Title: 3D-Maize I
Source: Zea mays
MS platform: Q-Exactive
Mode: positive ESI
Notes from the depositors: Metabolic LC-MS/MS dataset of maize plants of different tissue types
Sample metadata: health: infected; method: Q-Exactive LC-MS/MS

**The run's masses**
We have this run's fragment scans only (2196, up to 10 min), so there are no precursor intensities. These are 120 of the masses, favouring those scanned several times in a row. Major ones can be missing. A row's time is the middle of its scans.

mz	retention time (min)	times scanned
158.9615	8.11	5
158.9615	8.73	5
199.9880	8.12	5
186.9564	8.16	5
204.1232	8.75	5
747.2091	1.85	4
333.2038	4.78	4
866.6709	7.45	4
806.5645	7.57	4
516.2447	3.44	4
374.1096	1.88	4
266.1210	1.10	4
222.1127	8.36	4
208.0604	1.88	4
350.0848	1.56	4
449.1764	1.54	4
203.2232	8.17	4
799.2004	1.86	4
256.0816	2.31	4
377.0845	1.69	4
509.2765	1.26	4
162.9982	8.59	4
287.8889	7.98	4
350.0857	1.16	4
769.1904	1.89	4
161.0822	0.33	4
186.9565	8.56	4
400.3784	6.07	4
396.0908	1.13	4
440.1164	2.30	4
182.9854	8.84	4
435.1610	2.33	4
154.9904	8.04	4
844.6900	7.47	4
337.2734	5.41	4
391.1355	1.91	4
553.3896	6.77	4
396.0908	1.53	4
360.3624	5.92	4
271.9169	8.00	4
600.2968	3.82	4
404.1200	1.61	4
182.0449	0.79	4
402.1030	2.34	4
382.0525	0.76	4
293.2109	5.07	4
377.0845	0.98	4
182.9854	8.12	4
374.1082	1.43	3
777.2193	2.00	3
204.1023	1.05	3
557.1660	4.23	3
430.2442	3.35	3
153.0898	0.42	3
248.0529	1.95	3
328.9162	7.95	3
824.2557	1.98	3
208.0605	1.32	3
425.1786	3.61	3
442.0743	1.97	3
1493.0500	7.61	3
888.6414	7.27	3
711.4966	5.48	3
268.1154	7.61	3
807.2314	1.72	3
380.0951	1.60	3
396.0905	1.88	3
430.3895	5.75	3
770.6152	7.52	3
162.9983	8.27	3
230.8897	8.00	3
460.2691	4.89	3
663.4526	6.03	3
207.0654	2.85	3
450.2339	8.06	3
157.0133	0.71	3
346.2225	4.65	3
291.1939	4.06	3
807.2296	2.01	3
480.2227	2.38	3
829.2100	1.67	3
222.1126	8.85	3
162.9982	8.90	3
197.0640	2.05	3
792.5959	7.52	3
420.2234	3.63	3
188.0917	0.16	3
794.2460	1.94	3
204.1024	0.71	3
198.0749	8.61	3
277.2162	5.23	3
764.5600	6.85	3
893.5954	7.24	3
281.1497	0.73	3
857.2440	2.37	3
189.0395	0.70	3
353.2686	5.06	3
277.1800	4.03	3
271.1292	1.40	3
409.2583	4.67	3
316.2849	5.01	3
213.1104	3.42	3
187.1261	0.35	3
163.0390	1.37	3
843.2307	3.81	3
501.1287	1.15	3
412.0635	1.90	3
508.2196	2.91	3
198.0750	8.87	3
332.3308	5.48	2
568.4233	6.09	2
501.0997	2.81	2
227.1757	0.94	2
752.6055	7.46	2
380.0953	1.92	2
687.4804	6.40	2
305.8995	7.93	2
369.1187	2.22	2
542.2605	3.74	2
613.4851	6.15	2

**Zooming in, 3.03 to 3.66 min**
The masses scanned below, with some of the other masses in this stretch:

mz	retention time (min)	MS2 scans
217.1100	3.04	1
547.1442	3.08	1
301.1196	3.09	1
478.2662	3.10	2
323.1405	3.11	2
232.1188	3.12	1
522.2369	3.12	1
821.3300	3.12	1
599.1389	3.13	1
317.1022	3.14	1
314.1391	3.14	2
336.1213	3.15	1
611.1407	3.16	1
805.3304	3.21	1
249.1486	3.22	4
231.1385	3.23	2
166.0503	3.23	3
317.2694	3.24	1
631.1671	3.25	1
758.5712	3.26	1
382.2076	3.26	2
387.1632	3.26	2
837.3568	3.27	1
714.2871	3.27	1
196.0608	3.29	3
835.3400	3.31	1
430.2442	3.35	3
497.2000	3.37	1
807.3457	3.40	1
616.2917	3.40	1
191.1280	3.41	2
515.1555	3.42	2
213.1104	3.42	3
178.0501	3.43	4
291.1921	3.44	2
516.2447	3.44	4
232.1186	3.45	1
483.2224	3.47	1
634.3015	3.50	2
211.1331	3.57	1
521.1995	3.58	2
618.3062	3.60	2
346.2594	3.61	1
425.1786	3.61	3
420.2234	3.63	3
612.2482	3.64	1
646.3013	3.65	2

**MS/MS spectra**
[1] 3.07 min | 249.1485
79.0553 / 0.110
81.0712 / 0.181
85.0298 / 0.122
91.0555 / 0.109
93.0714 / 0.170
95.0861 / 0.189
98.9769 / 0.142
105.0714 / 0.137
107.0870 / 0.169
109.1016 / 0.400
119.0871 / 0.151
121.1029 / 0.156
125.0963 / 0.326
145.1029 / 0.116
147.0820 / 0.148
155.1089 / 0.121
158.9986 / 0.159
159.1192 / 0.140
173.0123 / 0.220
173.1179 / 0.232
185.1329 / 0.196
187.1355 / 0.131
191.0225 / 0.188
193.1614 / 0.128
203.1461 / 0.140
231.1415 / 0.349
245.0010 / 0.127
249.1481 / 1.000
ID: Composition C15H21O3+; not identified further.

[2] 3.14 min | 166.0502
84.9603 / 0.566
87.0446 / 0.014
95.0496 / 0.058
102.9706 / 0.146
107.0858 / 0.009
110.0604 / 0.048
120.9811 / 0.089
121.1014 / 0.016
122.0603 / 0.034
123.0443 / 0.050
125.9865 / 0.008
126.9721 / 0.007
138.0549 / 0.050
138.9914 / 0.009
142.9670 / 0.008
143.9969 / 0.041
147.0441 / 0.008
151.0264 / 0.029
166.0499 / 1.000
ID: Likely calcium adduct ion: CaC2H12N3O3+.

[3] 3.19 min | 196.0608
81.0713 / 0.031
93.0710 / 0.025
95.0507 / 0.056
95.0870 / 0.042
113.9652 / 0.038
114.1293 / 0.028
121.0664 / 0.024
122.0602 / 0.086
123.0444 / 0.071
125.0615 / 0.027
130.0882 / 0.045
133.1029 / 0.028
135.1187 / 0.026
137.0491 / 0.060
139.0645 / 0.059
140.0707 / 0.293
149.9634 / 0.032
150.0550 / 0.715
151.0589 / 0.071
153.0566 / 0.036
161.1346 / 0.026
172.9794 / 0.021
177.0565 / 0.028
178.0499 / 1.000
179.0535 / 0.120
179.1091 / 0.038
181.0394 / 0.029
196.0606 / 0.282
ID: Composition C9H10NO4+; not identified further. This ion alone may not settle the call.
Fragment ions:
- 122.0602: C7H8NO+ loss of C2H2O3
- 123.0444: C7H7O2+ loss of C2H3NO2
- 140.0707: C7H10NO2+ loss of C2O2
- 150.0550: C8H8NO2+ loss of CH2O2
- 178.0499: C9H8NO3+ loss of H2O
- 196.0606: precursor

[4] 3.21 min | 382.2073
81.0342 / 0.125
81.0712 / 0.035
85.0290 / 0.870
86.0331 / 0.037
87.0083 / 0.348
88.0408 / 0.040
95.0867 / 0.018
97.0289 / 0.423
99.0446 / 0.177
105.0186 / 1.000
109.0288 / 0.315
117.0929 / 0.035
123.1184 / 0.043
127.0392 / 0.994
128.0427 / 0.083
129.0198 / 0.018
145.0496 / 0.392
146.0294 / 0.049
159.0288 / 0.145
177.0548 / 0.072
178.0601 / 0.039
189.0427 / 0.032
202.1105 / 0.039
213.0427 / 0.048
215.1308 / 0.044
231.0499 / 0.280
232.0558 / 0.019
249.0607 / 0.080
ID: Likely formula C16H28O9 ([M+NH4]+, ion C16H32NO9+). Likely class: Fatty Acyls.
Fragment ions:
- 81.0342: C5H5O+
- 85.0290: C4H5O2+
- 87.0083: C3H3O3+
- 97.0289: C5H5O2+
- 99.0446: C5H7O2+
- 105.0186: C3H5O4+
- 109.0288: C6H5O2+
- 127.0392: C6H7O3+
- 145.0496: C6H9O4+
- 159.0288: C6H7O5+
- 177.0548: C10H9O3+

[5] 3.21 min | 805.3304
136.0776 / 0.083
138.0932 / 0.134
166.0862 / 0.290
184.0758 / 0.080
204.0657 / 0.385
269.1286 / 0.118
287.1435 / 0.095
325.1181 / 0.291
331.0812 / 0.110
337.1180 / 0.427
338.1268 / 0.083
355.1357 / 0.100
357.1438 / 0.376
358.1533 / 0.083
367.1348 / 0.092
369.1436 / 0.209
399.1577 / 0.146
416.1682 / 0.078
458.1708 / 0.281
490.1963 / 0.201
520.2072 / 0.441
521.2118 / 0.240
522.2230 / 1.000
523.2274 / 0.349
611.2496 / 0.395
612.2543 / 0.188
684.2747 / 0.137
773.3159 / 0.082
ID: Likely formula C41H48N4O13 ([M+H]+, ion C41H49N4O13+).
Fragment ions:
- 166.0862: C9H12NO2+
- 184.0758: C12H10NO+
- 204.0657: C11H10NO3+
- 269.1286: C16H17N2O2+
- 287.1435: C21H19O+
- 325.1181: C18H17N2O4+
- 331.0812: C17H15O7+
- 337.1180: C19H17N2O4+
- 355.1357: C12H23N2O10+
- 357.1438: C19H21N2O5+
- 369.1436: C20H21N2O5+
- 399.1577: C21H23N2O6+
- 416.1682: C17H26N3O9+
- 458.1708: C26H24N3O5+
- 520.2072: C28H30N3O7+
- 522.2230: C28H32N3O7+
- 684.2747: C34H42N3O12+ loss of C7H7NO

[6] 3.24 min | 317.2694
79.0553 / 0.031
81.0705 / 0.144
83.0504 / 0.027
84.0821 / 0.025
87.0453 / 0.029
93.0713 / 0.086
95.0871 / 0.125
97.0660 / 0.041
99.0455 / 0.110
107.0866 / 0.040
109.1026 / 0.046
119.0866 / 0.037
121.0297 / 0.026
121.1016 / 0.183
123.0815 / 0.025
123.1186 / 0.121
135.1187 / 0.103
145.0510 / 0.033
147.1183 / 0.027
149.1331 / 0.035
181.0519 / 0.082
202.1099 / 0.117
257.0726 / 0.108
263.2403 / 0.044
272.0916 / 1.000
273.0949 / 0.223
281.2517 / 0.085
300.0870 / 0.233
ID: Likely formula C18H36O4 ([M+H]+, ion C18H37O4+). Much of the strong signal is not assigned to this ion.

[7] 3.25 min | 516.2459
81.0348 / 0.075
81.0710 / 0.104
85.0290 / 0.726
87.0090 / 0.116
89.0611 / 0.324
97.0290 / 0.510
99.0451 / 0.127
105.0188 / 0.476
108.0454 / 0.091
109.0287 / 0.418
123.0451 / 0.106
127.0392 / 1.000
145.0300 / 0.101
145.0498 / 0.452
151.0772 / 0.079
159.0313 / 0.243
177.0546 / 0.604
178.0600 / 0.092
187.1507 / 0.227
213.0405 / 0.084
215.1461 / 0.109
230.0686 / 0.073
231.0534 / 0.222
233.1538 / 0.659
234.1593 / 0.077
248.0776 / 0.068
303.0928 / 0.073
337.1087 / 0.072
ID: Composition C24H38NO11+; not identified further.
Fragment ions:
- 81.0710: C6H9+
- 85.0290: C4H5O2+
- 97.0290: C5H5O2+
- 99.0451: C5H7O2+
- 105.0188: C3H5O4+
- 109.0287: C6H5O2+
- 123.0451: C7H7O2+
- 127.0392: C6H7O3+
- 145.0498: C6H9O4+
- 159.0313: C9H5NO2+•
- 177.0546: C10H9O3+
- 213.0405: C9H9O6+
- 231.0534: C12H9NO4+•
- 233.1538: C15H21O2+
- 248.0776: C9H14NO7+
- 303.0928: C9H19O11+

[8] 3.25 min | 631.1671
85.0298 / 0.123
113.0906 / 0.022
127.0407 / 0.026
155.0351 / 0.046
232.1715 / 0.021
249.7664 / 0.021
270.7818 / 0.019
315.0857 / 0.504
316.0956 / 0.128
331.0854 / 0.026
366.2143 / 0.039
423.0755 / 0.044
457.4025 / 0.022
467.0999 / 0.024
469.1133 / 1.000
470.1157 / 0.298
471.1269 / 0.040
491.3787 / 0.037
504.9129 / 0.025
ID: Best ion formula, uncertain: C30H31O15+.
Fragment ions:
- 155.0351: C7H7O4+
- 315.0857: C17H15O6+
- 316.0956: C17H16O6+•
- 469.1133: C24H21O10+ loss of C6H10O5

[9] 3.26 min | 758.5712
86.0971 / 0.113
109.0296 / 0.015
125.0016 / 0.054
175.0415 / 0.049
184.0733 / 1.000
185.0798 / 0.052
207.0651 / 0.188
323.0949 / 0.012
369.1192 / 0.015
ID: Level 3: PC 34:2 | C42H80NO8P | [M+H]+. Only the total of carbons and double bonds is known.
Fragment ions:
- 86.0971: C5H12N+
- 184.0733: C5H15NO4P+
- 207.0651: C11H11O4+

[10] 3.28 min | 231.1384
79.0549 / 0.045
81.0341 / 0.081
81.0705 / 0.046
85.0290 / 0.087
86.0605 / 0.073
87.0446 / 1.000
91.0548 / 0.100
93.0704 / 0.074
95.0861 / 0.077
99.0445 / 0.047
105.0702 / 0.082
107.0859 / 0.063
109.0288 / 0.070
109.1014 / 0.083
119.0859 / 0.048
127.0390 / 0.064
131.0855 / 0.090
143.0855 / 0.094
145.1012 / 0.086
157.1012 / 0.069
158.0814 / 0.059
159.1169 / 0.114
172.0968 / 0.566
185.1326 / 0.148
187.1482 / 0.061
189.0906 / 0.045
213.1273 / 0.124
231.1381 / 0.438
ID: Composition C15H19O2+; not identified further.
Fragment ions:
- 79.0549: C6H7+ loss of C9H12O2
- 81.0341: C5H5O+ loss of C10H14O
- 81.0705: C6H9+ loss of C9H10O2
- 85.0290: C4H5O2+ loss of C11H14
- 87.0446: C4H7O2+ loss of C11H12
- 91.0548: C7H7+ loss of C8H12O2
- 93.0704: C7H9+ loss of C8H10O2
- 95.0861: C7H11+ loss of C8H8O2
- 99.0445: C5H7O2+ loss of C10H12
- 105.0702: C8H9+ loss of C7H10O2
- 107.0859: C8H11+ loss of C7H8O2
- 109.0288: C6H5O2+ loss of C9H14
- 109.1014: C8H13+ loss of C7H6O2
- 119.0859: C9H11+ loss of C6H8O2
- 131.0855: C10H11+ loss of C5H8O2
- 143.0855: C11H11+ loss of C4H8O2
- 145.1012: C11H13+ loss of C4H6O2
- 157.1012: C12H13+ loss of C3H6O2
- 159.1169: C12H15+ loss of C3H4O2
- 185.1326: C14H17+ loss of CH2O2
- 187.1482: C14H19+ loss of CO2
- 189.0906: C12H13O2+ loss of C3H6
- 213.1273: C15H17O+ loss of H2O
- 231.1381: precursor
Ranked candidates:
- Dehydrocostus lactone, C=C1C(=O)OC2C1CCC(=C)C1CCC(=C)C12 as [M+H]+ 8%
- Atractylenolide III, C=C1CCCC2(C)CC3(O)OC(=O)C(C)=C3CC12 as [M+H-H2O]+ 4%
- C=C1C(=O)OC2C1CCC1(C)C3CC3C(=C)C21 as [M+H]+ 3%
- other 85%

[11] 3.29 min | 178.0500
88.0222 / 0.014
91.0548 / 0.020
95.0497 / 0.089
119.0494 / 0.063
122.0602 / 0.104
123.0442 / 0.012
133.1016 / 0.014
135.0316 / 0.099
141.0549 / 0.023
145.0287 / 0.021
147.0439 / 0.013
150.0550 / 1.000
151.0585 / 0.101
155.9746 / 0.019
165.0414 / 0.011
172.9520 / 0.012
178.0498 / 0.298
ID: Composition C9H8NO3+; not identified further.
Fragment ions:
- 95.0497: C6H7O+ loss of C3HNO2
- 119.0494: C8H7O+ loss of CHNO2
- 122.0602: C7H8NO+ loss of C2O2
- 150.0550: C8H8NO2+ loss of CO
- 178.0498: precursor

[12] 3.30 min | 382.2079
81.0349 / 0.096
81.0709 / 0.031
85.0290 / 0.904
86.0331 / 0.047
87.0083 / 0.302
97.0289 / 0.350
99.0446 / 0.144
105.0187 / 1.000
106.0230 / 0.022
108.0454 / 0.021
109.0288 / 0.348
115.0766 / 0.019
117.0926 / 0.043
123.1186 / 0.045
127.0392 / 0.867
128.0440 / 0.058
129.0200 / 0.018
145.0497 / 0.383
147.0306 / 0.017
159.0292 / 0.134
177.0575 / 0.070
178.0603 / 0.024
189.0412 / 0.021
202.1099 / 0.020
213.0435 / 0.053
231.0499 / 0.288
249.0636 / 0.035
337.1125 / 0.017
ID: Likely formula C16H28O9 ([M+NH4]+, ion C16H32NO9+). Likely class: Fatty Acyls.
Fragment ions:
- 85.0290: C4H5O2+
- 87.0083: C3H3O3+
- 97.0289: C5H5O2+
- 99.0446: C5H7O2+
- 105.0187: C3H5O4+
- 109.0288: C6H5O2+
- 127.0392: C6H7O3+
- 145.0497: C6H9O4+
- 159.0292: C6H7O5+

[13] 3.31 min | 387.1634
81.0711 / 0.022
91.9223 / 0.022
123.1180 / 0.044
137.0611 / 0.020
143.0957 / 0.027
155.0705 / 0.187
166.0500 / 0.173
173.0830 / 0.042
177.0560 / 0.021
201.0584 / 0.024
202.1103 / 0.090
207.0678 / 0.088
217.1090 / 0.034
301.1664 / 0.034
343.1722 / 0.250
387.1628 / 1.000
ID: Comes out with scan 4, and together they fit one molecule, C16H28O9, as [M+NH4]+ there and [M+Na]+ here. The ion is then C16H28NaO9+.
Fragment ions:
- 123.1180: C9H15+
- 155.0705: C8H11O3+
- 177.0560: C10H9O3+
- 301.1664: C15H25O6+ loss of CH3NaO3
- 343.1722: C15H28NaO7+ loss of CO2
- 387.1628: precursor

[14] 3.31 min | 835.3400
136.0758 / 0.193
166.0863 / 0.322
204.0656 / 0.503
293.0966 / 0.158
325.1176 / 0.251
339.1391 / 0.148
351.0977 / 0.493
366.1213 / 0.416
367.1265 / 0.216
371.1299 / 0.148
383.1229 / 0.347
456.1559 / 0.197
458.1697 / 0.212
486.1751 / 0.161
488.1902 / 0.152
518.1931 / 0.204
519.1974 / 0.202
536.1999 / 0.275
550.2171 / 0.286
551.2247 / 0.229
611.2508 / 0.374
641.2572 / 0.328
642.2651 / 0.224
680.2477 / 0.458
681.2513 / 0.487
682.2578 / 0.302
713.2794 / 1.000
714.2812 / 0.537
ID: Best ion formula, uncertain: C42H51N4O14+. This scan alone may not settle the call.
Fragment ions:
- 136.0758: C8H10NO+
- 166.0863: C9H12NO2+
- 204.0656: C11H10NO3+
- 293.0966: C22H13O+
- 325.1176: C18H17N2O4+
- 351.0977: C19H15N2O5+
- 366.1213: C20H18N2O5+•
- 367.1265: C15H19N4O7+
- 383.1229: C20H19N2O6+
- 456.1559: C26H22N3O5+
- 518.1931: C28H28N3O7+
- 519.1974: C25H31N2O10+
- 536.1999: C22H34NO14+
- 551.2247: C26H35N2O11+
- 642.2651: C32H40N3O11+ loss of C10H11NO3
- 681.2513: C34H39N3O12+•
- 713.2794: C37H45O14+ loss of C5H6N4
- 714.2812: C39H42N2O11+•

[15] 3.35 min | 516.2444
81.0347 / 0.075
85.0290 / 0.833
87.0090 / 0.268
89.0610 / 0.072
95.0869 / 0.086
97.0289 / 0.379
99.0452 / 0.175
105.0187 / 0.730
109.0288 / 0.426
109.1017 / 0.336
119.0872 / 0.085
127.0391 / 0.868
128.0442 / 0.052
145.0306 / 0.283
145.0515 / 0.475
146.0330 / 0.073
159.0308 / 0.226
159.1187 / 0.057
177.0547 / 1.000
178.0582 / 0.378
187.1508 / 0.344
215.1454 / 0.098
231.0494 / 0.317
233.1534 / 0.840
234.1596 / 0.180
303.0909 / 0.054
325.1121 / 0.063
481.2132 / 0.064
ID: Composition C24H38NO11+; not identified further.
Fragment ions:
- 85.0290: C4H5O2+
- 97.0289: C5H5O2+
- 99.0452: C5H7O2+
- 105.0187: C3H5O4+
- 109.0288: C6H5O2+
- 109.1017: C8H13+
- 127.0391: C6H7O3+
- 159.0308: C9H5NO2+•
- 177.0547: C10H9O3+
- 231.0494: C9H11O7+
- 233.1534: C15H21O2+

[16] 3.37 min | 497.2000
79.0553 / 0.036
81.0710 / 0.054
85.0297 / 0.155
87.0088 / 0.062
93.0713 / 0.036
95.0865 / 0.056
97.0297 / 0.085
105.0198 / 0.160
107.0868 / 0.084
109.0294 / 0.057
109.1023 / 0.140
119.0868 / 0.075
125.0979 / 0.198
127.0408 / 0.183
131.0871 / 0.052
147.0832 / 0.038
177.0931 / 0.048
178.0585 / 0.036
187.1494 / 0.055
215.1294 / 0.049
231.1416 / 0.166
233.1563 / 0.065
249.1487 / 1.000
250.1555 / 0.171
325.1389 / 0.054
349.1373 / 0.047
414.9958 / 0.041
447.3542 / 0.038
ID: Low-mass fragments fit 109.0294 C6H5O2+, 95.0865 C7H11+.

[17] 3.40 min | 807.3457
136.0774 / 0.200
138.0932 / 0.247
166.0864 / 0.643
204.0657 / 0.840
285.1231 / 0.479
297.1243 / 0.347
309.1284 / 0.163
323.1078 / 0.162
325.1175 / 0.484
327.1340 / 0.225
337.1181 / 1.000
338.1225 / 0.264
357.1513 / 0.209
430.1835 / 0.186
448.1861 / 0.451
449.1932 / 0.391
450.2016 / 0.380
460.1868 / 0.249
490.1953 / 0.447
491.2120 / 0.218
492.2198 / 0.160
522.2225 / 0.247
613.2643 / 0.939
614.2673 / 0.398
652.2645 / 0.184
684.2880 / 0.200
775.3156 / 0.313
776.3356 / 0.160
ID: Likely formula C41H50N4O13 ([M+H]+, ion C41H51N4O13+). Likely class: Tetrapyrroles and derivatives.
Fragment ions:
- 166.0864: C9H12NO2+
- 204.0657: C11H10NO3+
- 285.1231: C16H17N2O3+
- 297.1243: C17H17N2O3+
- 325.1175: C18H17N2O4+
- 327.1340: C18H19N2O4+
- 337.1181: C19H17N2O4+
- 357.1513: C12H25N2O10+
- 430.1835: C18H28N3O9+
- 448.1861: C25H26N3O5+
- 449.1932: C22H29N2O8+
- 450.2016: C25H28N3O5+
- 460.1868: C26H26N3O5+
- 652.2645: C34H40N2O11+•
- 684.2880: C35H44N2O12+•
Ranked candidates for C41H50N4O13 [M+H]+:
- C=CC1=C(C)C(Cc2[nH]c(C3c4[nH]c(Cc5[nH]c(C=O)c(C)c5CCOC5OC(CO)C(O)C(O)C5O)c(C)c4C(=O)C3C(=O)OC)c(CCC(=O)O)c2C)NC1=O 47%
- other 53%

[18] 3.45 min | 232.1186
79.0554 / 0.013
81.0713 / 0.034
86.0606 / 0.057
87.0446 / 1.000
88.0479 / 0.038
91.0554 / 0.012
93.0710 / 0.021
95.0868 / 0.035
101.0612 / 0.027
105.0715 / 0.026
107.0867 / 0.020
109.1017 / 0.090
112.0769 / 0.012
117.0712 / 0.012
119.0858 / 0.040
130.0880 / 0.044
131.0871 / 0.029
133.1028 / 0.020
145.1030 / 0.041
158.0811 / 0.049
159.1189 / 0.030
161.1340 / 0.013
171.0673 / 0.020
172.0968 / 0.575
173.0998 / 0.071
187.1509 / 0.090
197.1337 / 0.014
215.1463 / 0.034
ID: Likely formula C10H17NO5 ([M+H]+, ion C10H18NO5+). Likely class: Carboxylic acids and derivatives.
Fragment ions:
- 86.0606: C4H8NO+ loss of C6H10O4
- 87.0446: C4H7O2+ loss of C6H11NO3
- 109.1017: C8H13+ loss of C2H5NO5
- 158.0811: C7H12NO3+ loss of C3H6O2
- 172.0968: C8H14NO3+ loss of C2H4O2
Ranked candidates for C10H17NO5 [M+H]+:
- 2-[acetyl(2-acetyloxyethyl)amino]ethyl acetate, CC(=O)OCCN(CCOC(C)=O)C(C)=O 51%
- other 49%

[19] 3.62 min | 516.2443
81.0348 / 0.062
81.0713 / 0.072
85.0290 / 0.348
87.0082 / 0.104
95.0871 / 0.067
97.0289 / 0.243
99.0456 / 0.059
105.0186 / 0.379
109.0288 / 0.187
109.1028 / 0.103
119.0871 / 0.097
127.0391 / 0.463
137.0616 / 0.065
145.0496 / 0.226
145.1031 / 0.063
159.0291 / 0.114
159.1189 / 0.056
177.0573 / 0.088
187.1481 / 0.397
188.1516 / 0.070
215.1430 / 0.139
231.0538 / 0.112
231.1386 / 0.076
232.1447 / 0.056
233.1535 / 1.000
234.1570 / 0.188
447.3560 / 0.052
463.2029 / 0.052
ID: Likely formula C24H34O11 ([M+NH4]+, ion C24H38NO11+).
Fragment ions:
- 85.0290: C4H5O2+
- 87.0082: C3H3O3+
- 97.0289: C5H5O2+
- 105.0186: C3H5O4+
- 109.0288: C6H5O2+
- 127.0391: C6H7O3+
- 145.0496: C6H9O4+
- 159.0291: C6H7O5+
- 187.1481: C14H19+
- 215.1430: C15H19O+
- 231.0538: C12H9NO4+•
- 231.1386: C15H19O2+
- 233.1535: C15H21O2+

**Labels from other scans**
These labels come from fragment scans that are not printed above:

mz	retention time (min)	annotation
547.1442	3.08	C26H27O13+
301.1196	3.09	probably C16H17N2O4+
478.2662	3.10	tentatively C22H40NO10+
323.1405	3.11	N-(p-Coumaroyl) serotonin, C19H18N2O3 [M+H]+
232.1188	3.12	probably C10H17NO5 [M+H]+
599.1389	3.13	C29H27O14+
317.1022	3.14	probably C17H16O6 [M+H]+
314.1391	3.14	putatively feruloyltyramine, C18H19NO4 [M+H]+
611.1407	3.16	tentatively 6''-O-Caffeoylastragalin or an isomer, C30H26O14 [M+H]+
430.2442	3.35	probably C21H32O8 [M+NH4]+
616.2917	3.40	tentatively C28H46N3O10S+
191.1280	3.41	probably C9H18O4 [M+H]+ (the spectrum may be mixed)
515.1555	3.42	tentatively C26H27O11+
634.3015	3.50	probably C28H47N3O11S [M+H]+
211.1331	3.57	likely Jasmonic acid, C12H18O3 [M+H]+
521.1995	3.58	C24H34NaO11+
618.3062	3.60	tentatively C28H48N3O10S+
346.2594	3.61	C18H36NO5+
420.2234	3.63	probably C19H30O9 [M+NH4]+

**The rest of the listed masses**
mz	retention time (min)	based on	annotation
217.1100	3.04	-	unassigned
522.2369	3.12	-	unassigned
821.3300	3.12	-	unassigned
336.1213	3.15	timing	probably [M+Na]+ of the molecule that gives 314.1391 (putatively feruloyltyramine)
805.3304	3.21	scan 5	probably C41H48N4O13 [M+H]+
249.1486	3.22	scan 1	probably C15H21O3+
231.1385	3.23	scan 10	C15H19O2+
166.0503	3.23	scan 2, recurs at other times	probably a calcium adduct ion (perhaps background, or a peak's tail)
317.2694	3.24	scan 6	probably C18H36O4 [M+H]+ (the spectrum may be mixed)
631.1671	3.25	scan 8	tentatively C30H31O15+
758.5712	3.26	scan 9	PC 34:2, C42H80NO8P [M+H]+
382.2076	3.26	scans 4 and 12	probably C16H28O9 [M+NH4]+
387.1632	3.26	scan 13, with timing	probably [M+Na]+ of the molecule that gives 382.2076 (C16H28O9)
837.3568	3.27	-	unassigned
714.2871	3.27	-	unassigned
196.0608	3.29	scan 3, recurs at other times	probably C9H10NO4+ (perhaps background, or a peak's tail)
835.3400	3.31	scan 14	tentatively C42H51N4O14+
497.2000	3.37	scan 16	unassigned
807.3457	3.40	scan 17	probably C41H50N4O13 [M+H]+
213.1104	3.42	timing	probably [M+Na]+ of the molecule that gives 191.1280 (C9H18O4)
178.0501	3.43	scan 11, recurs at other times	C9H8NO3+ (perhaps background, or a peak's tail)
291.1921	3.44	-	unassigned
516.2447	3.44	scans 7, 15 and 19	probably C24H34O11 [M+NH4]+
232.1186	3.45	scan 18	probably C10H17NO5 [M+H]+
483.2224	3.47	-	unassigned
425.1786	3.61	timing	probably [M+Na]+ of the molecule that gives 420.2234 (C19H30O9)
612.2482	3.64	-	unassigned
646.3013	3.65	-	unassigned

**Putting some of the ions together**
- At 3.14 min, 2 masses probably come from one molecule, putatively feruloyltyramine (C18H19NO4): 314.1391 [M+H]+ and 336.1213 [M+Na]+.
- At 3.26 min, 2 masses probably come from one molecule, C16H28O9: 382.2076 [M+NH4]+ and 387.1632 [M+Na]+.
- At 3.41 min, 2 masses probably come from one molecule, C9H18O4: 191.1280 [M+H]+ and 213.1104 [M+Na]+.
- At 3.63 min, 2 masses probably come from one molecule, C19H30O9: 420.2234 [M+NH4]+ and 425.1786 [M+Na]+.